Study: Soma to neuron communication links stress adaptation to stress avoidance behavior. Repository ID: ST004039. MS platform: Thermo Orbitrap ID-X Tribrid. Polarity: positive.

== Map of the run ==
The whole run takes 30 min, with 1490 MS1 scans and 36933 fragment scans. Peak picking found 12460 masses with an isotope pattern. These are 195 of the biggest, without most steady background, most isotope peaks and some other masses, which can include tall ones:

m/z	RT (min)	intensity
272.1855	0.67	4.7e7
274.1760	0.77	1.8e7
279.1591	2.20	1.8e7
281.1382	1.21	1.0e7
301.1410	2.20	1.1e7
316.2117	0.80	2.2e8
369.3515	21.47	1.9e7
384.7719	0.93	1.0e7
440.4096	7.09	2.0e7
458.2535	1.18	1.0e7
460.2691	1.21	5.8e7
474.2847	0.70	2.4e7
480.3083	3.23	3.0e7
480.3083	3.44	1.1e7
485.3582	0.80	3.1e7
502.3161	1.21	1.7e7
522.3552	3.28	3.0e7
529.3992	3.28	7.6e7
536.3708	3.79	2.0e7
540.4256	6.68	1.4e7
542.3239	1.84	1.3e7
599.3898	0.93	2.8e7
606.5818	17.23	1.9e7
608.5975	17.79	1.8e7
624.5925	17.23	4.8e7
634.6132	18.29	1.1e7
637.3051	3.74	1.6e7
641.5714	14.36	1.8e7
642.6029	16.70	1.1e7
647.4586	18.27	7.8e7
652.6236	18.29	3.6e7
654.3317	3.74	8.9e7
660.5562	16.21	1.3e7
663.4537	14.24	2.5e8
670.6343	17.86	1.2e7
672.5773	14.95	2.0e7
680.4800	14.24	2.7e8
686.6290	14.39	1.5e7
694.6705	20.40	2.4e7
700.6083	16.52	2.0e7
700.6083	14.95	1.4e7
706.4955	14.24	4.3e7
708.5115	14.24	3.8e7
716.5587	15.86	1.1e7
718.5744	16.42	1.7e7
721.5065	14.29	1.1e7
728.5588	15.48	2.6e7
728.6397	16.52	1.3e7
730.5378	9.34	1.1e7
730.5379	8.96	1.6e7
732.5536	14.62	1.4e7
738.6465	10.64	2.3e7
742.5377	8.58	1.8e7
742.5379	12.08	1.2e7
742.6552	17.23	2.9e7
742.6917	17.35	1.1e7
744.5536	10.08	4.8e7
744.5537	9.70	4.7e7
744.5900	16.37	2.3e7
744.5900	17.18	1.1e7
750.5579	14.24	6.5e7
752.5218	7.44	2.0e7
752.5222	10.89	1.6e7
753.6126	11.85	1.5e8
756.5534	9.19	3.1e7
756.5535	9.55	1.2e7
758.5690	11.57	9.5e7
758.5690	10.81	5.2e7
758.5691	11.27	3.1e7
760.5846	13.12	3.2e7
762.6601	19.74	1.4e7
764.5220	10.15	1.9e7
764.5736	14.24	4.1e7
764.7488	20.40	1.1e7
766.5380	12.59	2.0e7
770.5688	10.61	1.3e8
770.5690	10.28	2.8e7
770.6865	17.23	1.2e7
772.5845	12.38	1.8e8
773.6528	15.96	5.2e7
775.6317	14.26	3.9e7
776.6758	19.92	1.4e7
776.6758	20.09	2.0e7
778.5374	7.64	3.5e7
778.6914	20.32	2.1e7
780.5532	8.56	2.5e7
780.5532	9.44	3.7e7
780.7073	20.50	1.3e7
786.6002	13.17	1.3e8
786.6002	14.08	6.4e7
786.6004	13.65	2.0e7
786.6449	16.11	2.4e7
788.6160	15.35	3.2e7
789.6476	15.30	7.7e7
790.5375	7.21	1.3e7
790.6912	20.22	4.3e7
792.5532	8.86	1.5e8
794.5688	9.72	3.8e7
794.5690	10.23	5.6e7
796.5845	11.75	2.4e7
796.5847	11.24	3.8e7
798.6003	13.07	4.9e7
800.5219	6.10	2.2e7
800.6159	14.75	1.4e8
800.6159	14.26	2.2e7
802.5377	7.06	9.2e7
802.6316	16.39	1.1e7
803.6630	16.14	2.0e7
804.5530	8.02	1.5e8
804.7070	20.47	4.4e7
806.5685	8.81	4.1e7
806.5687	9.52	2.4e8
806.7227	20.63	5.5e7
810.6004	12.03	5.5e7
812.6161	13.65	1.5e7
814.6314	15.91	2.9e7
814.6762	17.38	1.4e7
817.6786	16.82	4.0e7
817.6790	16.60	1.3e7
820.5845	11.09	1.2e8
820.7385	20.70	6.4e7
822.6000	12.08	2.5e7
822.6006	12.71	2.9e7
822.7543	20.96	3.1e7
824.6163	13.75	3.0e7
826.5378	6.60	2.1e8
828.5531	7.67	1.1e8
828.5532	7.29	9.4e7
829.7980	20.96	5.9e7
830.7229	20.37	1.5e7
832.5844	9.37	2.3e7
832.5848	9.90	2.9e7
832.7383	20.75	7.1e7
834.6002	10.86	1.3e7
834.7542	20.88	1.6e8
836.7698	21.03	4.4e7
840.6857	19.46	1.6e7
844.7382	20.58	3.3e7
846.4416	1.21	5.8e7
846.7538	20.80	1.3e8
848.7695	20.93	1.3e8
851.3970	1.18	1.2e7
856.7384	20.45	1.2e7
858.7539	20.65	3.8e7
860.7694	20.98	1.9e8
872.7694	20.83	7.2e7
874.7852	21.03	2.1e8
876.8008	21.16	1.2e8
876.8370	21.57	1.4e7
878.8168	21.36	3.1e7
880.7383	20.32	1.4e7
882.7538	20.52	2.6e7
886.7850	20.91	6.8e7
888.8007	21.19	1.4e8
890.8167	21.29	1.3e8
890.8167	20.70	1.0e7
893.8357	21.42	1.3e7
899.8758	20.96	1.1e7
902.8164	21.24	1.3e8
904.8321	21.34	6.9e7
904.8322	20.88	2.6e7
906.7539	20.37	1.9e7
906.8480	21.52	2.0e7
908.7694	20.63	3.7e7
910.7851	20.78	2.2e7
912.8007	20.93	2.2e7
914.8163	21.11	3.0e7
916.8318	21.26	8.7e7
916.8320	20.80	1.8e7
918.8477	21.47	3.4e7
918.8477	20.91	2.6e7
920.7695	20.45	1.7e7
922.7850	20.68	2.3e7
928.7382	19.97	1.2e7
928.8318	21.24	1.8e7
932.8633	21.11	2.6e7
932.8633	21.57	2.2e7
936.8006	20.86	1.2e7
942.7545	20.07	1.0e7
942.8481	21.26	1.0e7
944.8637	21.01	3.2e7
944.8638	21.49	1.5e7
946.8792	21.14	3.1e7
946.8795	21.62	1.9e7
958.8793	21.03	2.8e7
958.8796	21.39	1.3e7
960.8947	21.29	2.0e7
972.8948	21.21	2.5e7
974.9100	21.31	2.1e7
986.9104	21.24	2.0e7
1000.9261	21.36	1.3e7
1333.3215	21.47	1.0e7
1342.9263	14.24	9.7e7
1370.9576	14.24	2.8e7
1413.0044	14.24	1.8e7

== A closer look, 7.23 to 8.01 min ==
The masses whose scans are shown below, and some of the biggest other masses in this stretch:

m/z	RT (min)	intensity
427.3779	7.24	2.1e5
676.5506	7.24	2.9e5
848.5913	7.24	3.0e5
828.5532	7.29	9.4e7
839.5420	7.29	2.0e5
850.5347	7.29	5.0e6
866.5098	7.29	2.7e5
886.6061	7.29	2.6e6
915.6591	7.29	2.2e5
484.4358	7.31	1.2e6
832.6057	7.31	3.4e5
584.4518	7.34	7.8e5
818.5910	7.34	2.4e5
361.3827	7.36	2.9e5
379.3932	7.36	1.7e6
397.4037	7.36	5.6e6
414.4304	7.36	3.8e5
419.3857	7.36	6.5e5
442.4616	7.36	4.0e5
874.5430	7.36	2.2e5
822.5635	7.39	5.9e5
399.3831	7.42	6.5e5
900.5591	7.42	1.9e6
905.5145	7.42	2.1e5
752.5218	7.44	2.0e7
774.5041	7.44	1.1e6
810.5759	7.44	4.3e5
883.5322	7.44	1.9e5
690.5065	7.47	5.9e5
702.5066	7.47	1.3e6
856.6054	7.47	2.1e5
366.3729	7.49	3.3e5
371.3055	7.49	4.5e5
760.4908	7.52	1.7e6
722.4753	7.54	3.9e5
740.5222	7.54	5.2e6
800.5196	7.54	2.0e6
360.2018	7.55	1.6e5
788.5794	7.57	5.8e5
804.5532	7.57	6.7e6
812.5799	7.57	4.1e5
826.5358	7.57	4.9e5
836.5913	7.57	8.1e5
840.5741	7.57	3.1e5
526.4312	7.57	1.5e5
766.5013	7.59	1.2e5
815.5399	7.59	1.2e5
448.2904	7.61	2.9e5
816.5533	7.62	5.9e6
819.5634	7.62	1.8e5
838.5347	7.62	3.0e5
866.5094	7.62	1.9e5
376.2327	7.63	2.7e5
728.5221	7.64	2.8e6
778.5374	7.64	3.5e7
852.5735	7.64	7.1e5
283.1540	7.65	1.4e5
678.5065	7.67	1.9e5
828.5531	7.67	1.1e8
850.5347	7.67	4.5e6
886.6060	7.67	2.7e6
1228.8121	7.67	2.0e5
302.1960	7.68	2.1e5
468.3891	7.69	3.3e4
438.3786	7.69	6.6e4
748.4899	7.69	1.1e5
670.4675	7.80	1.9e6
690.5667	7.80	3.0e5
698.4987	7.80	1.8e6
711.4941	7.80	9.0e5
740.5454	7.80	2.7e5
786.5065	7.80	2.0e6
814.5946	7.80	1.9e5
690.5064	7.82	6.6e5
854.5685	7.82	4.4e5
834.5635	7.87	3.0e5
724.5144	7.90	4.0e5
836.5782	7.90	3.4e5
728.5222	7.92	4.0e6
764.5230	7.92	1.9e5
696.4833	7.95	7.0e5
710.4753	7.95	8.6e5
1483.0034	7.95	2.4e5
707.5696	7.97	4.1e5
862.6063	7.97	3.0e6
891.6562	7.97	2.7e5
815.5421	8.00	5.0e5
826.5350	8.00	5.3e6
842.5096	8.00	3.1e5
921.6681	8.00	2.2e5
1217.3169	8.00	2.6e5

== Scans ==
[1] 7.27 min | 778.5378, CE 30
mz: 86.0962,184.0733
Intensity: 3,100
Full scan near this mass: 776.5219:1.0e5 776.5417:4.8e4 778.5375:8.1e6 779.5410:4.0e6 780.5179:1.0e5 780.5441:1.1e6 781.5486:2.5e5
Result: Ion C44H77NO8P+, likely [M+H]+ of C44H76NO8P; structure open. Confidence 0.97. Class: Glycerophospholipids.
Peak assignments:
  m/z 184.0733 C5H15NO4P+

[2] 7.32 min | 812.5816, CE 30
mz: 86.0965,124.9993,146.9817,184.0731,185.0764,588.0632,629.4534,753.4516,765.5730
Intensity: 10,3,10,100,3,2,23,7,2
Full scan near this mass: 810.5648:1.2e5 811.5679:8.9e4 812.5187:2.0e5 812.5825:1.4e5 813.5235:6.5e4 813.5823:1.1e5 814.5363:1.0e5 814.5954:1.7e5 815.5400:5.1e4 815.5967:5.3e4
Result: Best ion formula, uncertain: C45H83NO9P+.
Peak assignments:
  m/z 629.4534 C35H66O7P+ loss of C10H17NO2
  m/z 184.0731 C5H15NO4P+
  m/z 86.0965 C5H12N+

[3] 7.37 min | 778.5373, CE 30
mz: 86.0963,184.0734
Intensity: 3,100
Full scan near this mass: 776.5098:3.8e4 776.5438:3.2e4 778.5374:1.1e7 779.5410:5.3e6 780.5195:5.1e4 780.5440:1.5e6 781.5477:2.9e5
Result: Ion C44H77NO8P+, likely [M+H]+ of C44H76NO8P; structure open. Confidence 0.97. Class: Glycerophospholipids.
Peak assignments:
  m/z 184.0734 C5H15NO4P+

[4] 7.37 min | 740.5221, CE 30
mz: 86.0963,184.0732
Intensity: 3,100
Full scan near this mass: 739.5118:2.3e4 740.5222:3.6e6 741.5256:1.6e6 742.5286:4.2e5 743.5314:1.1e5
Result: Best ion formula, uncertain: C41H75NO8P+.
Peak assignments:
  m/z 184.0732 C5H15NO4P+

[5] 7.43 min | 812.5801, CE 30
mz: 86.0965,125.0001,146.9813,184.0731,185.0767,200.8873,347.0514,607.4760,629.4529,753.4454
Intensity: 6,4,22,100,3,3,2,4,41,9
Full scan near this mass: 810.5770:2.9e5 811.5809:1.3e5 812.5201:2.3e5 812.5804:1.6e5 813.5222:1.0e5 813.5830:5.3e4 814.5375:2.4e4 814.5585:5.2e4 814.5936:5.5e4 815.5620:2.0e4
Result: Best ion formula, uncertain: C45H83NO9P+.
Peak assignments:
  m/z 629.4529 C35H66O7P+ loss of C10H17NO2
  m/z 184.0731 C5H15NO4P+
  m/z 86.0965 C5H12N+

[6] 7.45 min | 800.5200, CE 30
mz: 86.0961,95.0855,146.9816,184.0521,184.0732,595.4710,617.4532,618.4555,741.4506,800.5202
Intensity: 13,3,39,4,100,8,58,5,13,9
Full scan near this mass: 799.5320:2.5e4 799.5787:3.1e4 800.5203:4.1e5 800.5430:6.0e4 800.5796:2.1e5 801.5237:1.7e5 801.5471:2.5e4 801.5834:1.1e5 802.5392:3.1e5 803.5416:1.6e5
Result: The ion is C44H76NNaO8P+. Confidence 0.98. Class: Glycerophospholipids.
Peak assignments:
  m/z 800.5202 precursor
  m/z 595.4710 C39H63O4+
  m/z 146.9816 C2H5NaO4P+
  m/z 86.0961 C5H12N+

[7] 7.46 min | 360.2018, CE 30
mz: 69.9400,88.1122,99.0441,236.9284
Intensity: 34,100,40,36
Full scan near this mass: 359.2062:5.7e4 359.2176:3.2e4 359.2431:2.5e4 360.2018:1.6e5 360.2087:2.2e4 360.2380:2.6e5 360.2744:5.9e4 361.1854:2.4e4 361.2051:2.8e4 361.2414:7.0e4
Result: The ion is C17H30NO7+. Another ion of the same compound would help confirm this. Confidence 0.96.
Peak assignments:
  m/z 99.0441 C5H7O2+
  m/z 88.1122 C5H14N+

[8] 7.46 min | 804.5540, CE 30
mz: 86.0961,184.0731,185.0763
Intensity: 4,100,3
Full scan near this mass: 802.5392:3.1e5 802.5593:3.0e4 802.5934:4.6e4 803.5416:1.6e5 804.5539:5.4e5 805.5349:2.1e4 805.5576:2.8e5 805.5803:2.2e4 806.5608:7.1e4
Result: [M+H]+ of PC 38:7, C46H78NO8P. Confidence 1.00.
Peak assignments:
  m/z 184.0731 C5H15NO4P+

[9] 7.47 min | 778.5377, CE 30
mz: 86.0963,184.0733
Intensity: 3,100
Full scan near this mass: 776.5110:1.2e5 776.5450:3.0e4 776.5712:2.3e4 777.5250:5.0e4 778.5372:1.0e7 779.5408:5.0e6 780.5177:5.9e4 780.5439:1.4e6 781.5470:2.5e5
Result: Ion C44H77NO8P+, likely [M+H]+ of C44H76NO8P; structure open. Confidence 0.97.
Peak assignments:
  m/z 184.0733 C5H15NO4P+

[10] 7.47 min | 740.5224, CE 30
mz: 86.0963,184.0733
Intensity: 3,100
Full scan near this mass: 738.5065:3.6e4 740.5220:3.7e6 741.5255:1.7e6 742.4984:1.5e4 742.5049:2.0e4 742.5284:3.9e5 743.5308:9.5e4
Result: Best ion formula, uncertain: C41H75NO8P+.
Peak assignments:
  m/z 184.0733 C5H15NO4P+

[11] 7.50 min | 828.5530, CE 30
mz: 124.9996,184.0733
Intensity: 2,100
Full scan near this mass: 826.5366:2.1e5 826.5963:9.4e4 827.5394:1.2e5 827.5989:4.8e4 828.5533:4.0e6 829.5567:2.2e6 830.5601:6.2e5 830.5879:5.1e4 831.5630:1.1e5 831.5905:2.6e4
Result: Ion C48H79NO8P+, likely [M+H]+ of C48H78NO8P; structure open. Confidence 0.99. Class: Glycerophospholipids.
Peak assignments:
  m/z 184.0733 C5H15NO4P+

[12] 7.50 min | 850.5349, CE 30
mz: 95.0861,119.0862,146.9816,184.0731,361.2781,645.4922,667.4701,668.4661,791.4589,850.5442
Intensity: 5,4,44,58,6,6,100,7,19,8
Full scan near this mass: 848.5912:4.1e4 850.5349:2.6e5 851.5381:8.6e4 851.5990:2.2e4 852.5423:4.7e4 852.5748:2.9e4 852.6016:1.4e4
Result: Comes out with scan 11, and the two masses fit one molecule, C48H78NO8P, as [M+H]+ there and [M+Na]+ here. The ion is then C48H78NNaO8P+.
Peak assignments:
  m/z 850.5442 precursor
  m/z 791.4589 C45H69NaO8P+ loss of C3H9N
  m/z 146.9816 C2H5NaO4P+
  m/z 119.0862 C9H11+
  m/z 95.0861 C7H11+

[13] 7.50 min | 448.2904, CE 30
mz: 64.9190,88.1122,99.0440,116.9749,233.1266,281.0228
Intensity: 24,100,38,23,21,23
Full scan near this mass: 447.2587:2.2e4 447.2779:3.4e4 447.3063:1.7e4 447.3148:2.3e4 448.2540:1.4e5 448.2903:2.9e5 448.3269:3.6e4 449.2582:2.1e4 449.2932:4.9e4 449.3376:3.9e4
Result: Fragments with one fitting formula: 99.0440 C5H7O2+, 88.1122 C5H14N+.

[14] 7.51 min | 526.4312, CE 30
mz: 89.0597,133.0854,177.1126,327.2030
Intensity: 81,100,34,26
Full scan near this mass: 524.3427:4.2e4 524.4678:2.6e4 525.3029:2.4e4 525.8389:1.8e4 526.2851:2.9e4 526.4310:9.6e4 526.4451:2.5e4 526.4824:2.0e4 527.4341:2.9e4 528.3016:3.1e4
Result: Ion C27H60NO8+, likely [M+NH4]+ of C27H56O8; structure open. Confidence 0.99.
Candidates for C27H56O8 [M+NH4]+, with the chance of each:
  0.19 CCCCCCCCCCCCCOCCOCCOCCOCCOCCOCCOCCO
  0.10 CCCCCCCCCCCC(C)OCCOCCOCCOCCOCCOCCOCCO (in silico)
  0.71 other

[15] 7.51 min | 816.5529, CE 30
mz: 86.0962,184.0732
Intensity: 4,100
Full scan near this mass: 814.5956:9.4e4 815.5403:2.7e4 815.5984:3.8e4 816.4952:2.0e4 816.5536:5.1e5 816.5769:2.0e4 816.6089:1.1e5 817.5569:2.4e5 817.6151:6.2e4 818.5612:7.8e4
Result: Best ion formula, uncertain: C47H79NO8P+.
Peak assignments:
  m/z 184.0732 C5H15NO4P+

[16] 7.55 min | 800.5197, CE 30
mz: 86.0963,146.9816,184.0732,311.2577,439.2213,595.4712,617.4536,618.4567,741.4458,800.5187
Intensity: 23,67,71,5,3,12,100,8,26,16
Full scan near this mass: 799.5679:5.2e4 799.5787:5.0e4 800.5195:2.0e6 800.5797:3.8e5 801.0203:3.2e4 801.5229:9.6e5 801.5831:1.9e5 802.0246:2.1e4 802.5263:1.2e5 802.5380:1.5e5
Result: Ion C44H76NNaO8P+, likely [M+Na]+ of C44H76NO8P; structure open. Confidence 0.96. Class: Glycerophospholipids.
Peak assignments:
  m/z 800.5187 precursor
  m/z 741.4458 C41H67NaO8P+ loss of C3H9N
  m/z 595.4712 C39H63O4+
  m/z 311.2577 C19H35O3+
  m/z 146.9816 C2H5NaO4P+
  m/z 86.0963 C5H12N+

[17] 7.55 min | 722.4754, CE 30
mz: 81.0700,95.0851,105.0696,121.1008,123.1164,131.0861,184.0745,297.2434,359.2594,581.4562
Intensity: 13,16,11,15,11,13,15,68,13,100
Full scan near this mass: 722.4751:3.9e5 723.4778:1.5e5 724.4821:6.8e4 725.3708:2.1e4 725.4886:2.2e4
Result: The ion is C40H69NO8P+. Confidence 1.00.
Peak assignments:
  m/z 581.4562 C38H61O4+ loss of C2H8NO4P
  m/z 359.2594 C26H33N+•
  m/z 131.0861 C10H11+
  m/z 123.1164 C9H15+
  m/z 121.1008 C9H13+
  m/z 105.0696 C8H9+
  m/z 95.0851 C7H11+
  m/z 81.0700 C6H9+

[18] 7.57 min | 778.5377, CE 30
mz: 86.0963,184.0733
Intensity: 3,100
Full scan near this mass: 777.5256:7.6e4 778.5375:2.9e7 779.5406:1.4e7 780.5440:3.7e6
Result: Ion C44H77NO8P+, likely [M+H]+ of C44H76NO8P; structure open. Confidence 0.97. Class: Glycerophospholipids.
Peak assignments:
  m/z 184.0733 C5H15NO4P+

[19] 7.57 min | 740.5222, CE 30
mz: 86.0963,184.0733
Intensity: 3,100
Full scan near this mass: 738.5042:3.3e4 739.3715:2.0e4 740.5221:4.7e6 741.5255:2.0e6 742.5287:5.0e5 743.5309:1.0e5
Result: Best ion formula, uncertain: C41H75NO8P+.
Peak assignments:
  m/z 184.0733 C5H15NO4P+

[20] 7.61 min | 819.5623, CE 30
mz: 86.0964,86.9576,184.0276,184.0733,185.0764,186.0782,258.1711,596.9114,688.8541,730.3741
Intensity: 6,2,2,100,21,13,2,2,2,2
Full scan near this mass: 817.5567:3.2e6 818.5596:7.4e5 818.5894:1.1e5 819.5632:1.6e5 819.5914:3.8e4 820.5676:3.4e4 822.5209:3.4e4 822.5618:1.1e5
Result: Best ion formula, uncertain: C44H81N2NaO8P+. Another ion of the same compound would help confirm this. Confidence 0.85.
Peak assignments:
  m/z 86.0964 C5H12N+

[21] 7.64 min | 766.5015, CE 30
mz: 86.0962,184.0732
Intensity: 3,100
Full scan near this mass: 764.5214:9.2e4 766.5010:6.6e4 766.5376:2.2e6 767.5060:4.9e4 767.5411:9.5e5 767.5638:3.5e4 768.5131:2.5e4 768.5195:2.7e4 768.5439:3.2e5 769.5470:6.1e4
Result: Tentatively the lipid PC 34:6;O (C42H72NO9P, [M+H]+). Confidence 0.66. The spectrum may be mixed.
Peak assignments:
  m/z 184.0732 C5H15NO4P+

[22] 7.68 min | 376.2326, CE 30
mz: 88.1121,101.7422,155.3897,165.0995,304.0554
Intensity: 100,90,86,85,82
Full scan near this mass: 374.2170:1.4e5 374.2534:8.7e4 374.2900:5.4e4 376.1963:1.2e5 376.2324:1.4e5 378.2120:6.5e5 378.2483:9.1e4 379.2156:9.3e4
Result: Best ion formula, uncertain: C18H34NO7+. This scan alone may not settle the call. Much of the strong signal is not assigned to this ion.

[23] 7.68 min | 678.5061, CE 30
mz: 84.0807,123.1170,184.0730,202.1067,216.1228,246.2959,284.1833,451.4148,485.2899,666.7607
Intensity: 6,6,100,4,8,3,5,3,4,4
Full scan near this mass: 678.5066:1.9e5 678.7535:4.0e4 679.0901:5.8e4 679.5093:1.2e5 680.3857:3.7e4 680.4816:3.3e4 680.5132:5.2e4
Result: PC 28:0, C36H72NO8P, [M+H]+; phosphatidylcholine by its class-specific fragments.
Peak assignments:
  m/z 216.1228 C10H18NO4+
  m/z 202.1067 C9H16NO4+
  m/z 184.0730 C5H15NO4P+
  m/z 123.1170 C9H15+
  m/z 84.0807 C5H10N+

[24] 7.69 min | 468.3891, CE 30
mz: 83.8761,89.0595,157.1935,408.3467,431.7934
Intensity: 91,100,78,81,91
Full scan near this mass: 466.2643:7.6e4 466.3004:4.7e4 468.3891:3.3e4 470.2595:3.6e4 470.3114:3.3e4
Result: Best ion formula, uncertain: C24H54NO7+. This scan alone may not settle the call. Much of the strong signal is not assigned to this ion.

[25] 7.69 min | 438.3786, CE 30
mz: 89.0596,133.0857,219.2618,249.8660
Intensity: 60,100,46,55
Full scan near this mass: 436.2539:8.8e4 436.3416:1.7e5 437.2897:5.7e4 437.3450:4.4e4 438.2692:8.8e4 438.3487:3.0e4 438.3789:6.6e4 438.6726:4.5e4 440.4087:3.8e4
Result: Best ion formula, uncertain: C23H52NO6+. This scan alone may not settle the call. Confidence 0.77. The spectrum may be mixed.

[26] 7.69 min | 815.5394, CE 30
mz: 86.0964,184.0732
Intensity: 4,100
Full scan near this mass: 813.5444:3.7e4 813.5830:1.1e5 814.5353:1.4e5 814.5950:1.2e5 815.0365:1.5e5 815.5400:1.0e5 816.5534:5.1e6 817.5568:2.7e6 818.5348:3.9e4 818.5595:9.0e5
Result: Probably PE 42:9, C47H76NO8P, as [M+H]+. What was isolated is the M+1 isotope of that ion. Confidence 0.85. The spectrum may be mixed.

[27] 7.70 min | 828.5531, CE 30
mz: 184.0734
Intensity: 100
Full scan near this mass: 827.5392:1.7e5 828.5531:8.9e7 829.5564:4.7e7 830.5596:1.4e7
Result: Ion C48H79NO8P+, likely [M+H]+ of C48H78NO8P; structure open. Confidence 0.99. Class: Glycerophospholipids.
Peak assignments:
  m/z 184.0734 C5H15NO4P+

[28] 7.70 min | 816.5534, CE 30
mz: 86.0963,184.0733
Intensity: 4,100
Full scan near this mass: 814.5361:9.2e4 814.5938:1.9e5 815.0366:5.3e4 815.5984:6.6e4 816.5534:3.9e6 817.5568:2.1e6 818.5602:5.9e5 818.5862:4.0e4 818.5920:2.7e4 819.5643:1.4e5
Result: Best ion formula, uncertain: C47H79NO8P+.
Peak assignments:
  m/z 184.0733 C5H15NO4P+

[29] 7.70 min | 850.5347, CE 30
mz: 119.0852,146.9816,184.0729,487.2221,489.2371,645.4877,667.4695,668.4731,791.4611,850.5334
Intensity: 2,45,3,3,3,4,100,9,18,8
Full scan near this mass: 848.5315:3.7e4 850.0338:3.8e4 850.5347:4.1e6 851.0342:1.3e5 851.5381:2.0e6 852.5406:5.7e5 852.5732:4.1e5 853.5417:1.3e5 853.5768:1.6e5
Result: This mass peaks at the same time as that of scan 11, and the two masses fit one molecule, C48H78NO8P, as [M+H]+ there and [M+Na]+ here. That would make the ion C48H78NNaO8P+.
Peak assignments:
  m/z 850.5334 precursor
  m/z 791.4611 C45H69NaO8P+ loss of C3H9N
  m/z 645.4877 C43H65O4+
  m/z 146.9816 C2H5NaO4P+

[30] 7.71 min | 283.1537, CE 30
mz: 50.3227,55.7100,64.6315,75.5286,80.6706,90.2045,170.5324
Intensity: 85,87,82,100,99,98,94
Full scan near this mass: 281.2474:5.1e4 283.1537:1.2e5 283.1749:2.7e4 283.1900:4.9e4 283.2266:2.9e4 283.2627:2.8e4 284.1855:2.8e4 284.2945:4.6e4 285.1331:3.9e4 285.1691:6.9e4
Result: Best ion formula, uncertain: C15H23O5+. Another ion of the same compound would help confirm this. Much of the strong signal is not assigned to this ion. The spectrum may be mixed.

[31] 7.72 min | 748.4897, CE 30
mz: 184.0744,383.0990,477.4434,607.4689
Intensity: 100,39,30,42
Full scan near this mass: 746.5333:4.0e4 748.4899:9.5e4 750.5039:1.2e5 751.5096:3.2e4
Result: The ion is C42H71NO8P+. This scan alone may not settle the call.

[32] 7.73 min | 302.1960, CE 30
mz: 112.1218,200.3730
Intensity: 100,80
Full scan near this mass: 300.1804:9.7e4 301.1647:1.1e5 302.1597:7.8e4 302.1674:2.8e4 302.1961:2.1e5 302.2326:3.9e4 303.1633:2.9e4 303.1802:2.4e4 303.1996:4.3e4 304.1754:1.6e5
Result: Best ion formula, uncertain: C15H28NO5+. This scan alone may not settle the call. Much of the strong signal is not assigned to this ion.

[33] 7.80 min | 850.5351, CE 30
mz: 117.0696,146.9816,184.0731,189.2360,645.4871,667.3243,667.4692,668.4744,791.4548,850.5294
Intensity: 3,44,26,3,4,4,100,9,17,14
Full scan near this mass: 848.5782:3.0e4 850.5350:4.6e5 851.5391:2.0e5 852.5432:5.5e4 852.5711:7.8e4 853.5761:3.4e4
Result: This mass peaks at the same time as that of scan 11, and together they fit one molecule, C48H78NO8P, as [M+H]+ there and [M+Na]+ here. So this ion is probably C48H78NNaO8P+.
Peak assignments:
  m/z 850.5294 precursor
  m/z 645.4871 C43H65O4+
  m/z 146.9816 C2H5NaO4P+

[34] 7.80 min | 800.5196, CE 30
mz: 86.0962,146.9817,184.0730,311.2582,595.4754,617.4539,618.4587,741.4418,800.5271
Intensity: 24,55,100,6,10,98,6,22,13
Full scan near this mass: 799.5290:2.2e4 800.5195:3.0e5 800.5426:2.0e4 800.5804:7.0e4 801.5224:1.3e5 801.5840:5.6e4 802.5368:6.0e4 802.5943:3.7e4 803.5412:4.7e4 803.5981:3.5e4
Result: The ion is C44H76NNaO8P+. Confidence 0.98. Class: Glycerophospholipids.
Peak assignments:
  m/z 800.5271 precursor
  m/z 595.4754 C42H61NO+•
  m/z 311.2582 C19H35O3+
  m/z 146.9817 C2H5NaO4P+
  m/z 86.0962 C5H12N+

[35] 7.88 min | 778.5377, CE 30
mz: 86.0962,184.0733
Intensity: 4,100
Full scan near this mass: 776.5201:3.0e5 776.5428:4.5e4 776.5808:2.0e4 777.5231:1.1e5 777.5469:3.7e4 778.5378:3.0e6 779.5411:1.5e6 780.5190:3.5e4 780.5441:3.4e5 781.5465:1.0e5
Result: Ion C44H77NO8P+, likely [M+H]+ of C44H76NO8P; structure open. Confidence 0.97. Class: Glycerophospholipids.
Peak assignments:
  m/z 184.0733 C5H15NO4P+

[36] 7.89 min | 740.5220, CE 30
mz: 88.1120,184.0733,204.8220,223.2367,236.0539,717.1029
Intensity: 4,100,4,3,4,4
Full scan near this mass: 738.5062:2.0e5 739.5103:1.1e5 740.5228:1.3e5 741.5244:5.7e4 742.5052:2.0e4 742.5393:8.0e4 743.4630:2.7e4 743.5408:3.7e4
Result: The ion is C41H75NO8P+. Confidence 0.94. Class: Glycerophospholipids.
Peak assignments:
  m/z 184.0733 C5H15NO4P+
  m/z 88.1120 C5H14N+

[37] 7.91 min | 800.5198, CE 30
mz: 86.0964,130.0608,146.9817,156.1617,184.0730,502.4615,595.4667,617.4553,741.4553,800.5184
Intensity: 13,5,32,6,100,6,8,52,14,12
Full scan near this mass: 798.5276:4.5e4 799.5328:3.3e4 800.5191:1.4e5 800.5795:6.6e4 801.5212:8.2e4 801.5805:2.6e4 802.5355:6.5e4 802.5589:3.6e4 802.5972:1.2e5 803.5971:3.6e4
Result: The ion is C44H76NNaO8P+. Confidence 0.98. Class: Glycerophospholipids.
Peak assignments:
  m/z 800.5184 precursor
  m/z 617.4553 C41H61O4+
  m/z 502.4615 C33H60NO2+
  m/z 146.9817 C2H5NaO4P+
  m/z 86.0964 C5H12N+

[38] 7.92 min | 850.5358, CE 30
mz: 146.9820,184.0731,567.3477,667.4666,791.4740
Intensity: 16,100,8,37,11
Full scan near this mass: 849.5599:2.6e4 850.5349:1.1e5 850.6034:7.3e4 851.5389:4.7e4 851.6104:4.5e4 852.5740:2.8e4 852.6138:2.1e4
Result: This mass peaks at the same time as that of scan 11, and together they fit one molecule, C48H78NO8P, as [M+H]+ there and [M+Na]+ here. So this ion is probably C48H78NNaO8P+.
Peak assignments:
  m/z 667.4666 C36H69NaO7P+ loss of C12H9NO
  m/z 146.9820 C2H5NaO4P+

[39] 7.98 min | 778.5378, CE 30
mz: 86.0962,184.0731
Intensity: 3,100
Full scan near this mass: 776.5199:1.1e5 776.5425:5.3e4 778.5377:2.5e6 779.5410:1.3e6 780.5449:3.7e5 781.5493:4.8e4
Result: Ion C44H77NO8P+, likely [M+H]+ of C44H76NO8P; structure open. Confidence 0.97. Class: Glycerophospholipids.
Peak assignments:
  m/z 184.0731 C5H15NO4P+

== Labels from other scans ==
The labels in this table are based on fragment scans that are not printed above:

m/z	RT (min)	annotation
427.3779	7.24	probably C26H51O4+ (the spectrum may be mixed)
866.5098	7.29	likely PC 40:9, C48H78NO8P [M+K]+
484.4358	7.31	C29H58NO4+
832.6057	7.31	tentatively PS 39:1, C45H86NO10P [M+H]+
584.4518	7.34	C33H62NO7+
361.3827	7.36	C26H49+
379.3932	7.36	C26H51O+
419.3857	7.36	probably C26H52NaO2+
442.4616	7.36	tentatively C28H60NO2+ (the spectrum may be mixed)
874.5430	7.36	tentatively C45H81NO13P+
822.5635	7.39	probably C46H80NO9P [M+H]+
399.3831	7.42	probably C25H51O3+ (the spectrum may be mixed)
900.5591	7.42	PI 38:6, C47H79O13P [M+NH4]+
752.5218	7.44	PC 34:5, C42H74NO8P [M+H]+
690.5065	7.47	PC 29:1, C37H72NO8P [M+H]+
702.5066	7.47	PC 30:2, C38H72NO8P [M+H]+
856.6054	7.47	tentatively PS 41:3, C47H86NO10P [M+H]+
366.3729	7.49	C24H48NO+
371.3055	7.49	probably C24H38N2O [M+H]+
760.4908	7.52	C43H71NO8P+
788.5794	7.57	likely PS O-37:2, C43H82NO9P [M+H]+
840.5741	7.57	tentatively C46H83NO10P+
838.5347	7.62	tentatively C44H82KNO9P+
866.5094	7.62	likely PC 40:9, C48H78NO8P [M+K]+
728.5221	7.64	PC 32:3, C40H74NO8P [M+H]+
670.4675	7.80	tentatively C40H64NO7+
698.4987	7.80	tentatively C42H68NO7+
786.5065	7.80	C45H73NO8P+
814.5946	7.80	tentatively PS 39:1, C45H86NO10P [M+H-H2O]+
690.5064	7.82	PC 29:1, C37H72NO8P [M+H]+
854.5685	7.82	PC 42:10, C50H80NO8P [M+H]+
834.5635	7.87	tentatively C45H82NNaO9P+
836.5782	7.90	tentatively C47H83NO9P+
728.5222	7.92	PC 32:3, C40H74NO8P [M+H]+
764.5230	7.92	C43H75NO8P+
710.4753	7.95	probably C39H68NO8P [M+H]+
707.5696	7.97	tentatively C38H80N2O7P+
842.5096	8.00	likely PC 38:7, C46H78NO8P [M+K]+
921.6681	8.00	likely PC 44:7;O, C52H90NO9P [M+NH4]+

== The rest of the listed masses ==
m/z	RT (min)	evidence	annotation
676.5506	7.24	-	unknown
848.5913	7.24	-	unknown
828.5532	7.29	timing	probably [M+H]+ of the molecule that gives 866.5098 (likely PC 40:9)
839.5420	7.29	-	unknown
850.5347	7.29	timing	probably [M+Na]+ of the molecule that gives 866.5098 (likely PC 40:9)
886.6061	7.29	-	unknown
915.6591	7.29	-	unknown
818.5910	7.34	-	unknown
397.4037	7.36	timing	probably [M+H]+ of the molecule that gives 419.3857 (C26H52O2)
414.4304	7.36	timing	probably [M+NH4]+ of the molecule that gives 419.3857 (C26H52O2)
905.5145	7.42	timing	probably [M+Na]+ of the molecule that gives 900.5591 (PI 38:6)
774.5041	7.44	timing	probably [M+Na]+ of the molecule that gives 752.5218 (PC 34:5)
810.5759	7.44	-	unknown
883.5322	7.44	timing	probably [M+H]+ of the molecule that gives 900.5591 (PI 38:6)
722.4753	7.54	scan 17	C40H69NO8P+
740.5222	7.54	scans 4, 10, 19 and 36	tentatively C41H75NO8P+
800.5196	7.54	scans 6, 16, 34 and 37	probably C44H76NO8P [M+Na]+
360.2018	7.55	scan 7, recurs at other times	probably C17H30NO7+ (perhaps background, or a peak's tail)
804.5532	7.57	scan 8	PC 38:7, C46H78NO8P [M+H]+
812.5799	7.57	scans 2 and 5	tentatively C45H83NO9P+
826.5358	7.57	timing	probably [M+Na]+ of the molecule that gives 804.5532 (PC 38:7)
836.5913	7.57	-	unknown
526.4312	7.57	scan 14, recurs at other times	probably C27H56O8 [M+NH4]+ (perhaps background, or a peak's tail)
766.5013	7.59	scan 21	tentatively PC 34:6;O, C42H72NO9P [M+H]+ (the spectrum may be mixed)
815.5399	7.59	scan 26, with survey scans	probably an isotope peak of 814.5370
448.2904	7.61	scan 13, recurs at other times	unknown (perhaps background, or a peak's tail)
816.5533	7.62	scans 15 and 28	tentatively C47H79NO8P+
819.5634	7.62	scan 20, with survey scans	probably an isotope peak of 816.5533, and not the ion that its scan alone suggests
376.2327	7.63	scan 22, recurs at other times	tentatively C18H34NO7+ (the spectrum may be mixed) (perhaps background, or a peak's tail)
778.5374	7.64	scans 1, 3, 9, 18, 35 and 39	probably C44H76NO8P [M+H]+
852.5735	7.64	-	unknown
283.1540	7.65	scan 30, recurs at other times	tentatively C15H23O5+ (the spectrum may be mixed) (perhaps background, or a peak's tail)
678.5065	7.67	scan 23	PC 28:0, C36H72NO8P [M+H]+
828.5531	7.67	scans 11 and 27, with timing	probably [M+H]+ of the molecule that gives 866.5094 (likely PC 40:9)
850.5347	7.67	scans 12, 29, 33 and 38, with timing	probably [M+Na]+ of the molecule that gives 866.5094 (likely PC 40:9)
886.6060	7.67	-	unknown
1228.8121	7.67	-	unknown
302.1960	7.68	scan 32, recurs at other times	tentatively C15H28NO5+ (the spectrum may be mixed) (perhaps background, or a peak's tail)
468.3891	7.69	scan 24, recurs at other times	tentatively C24H54NO7+ (the spectrum may be mixed) (perhaps background, or a peak's tail)
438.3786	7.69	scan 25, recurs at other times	tentatively C23H52NO6+ (the spectrum may be mixed) (perhaps background, or a peak's tail)
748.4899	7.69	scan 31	probably C42H71NO8P+
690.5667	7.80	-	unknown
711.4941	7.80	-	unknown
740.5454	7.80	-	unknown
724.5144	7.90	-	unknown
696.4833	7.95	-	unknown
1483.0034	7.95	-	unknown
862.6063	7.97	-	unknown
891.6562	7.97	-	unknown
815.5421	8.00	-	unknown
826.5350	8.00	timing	probably [M+Na]+ of the molecule that gives 842.5096 (likely PC 38:7)
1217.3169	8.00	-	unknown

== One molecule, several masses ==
- At 7.29 min, 3 masses probably come from one molecule, likely PC 40:9 (C48H78NO8P): 866.5098 [M+K]+, 828.5532 [M+H]+ and 850.5347 [M+Na]+.
- At 7.36 min, 3 masses probably come from one molecule, C26H52O2: 419.3857 [M+Na]+, 397.4037 [M+H]+ and 414.4304 [M+NH4]+.
- At 7.42 min, 3 masses probably come from one molecule, PI 38:6 (C47H79O13P): 900.5591 [M+NH4]+, 883.5322 [M+H]+ and 905.5145 [M+Na]+.
- At 7.44 min, 2 masses probably come from one molecule, PC 34:5 (C42H74NO8P): 752.5218 [M+H]+ and 774.5041 [M+Na]+.
- At 7.57 min, 2 masses probably come from one molecule, PC 38:7 (C46H78NO8P): 804.5532 [M+H]+ and 826.5358 [M+Na]+.
- At 7.62 min, 3 masses probably come from one molecule, likely PC 40:9 (C48H78NO8P): 866.5094 [M+K]+, 828.5531 [M+H]+ and 850.5347 [M+Na]+.
- At 8.00 min, 2 masses probably come from one molecule, likely PC 38:7 (C46H78NO8P): 842.5096 [M+K]+ and 826.5350 [M+Na]+.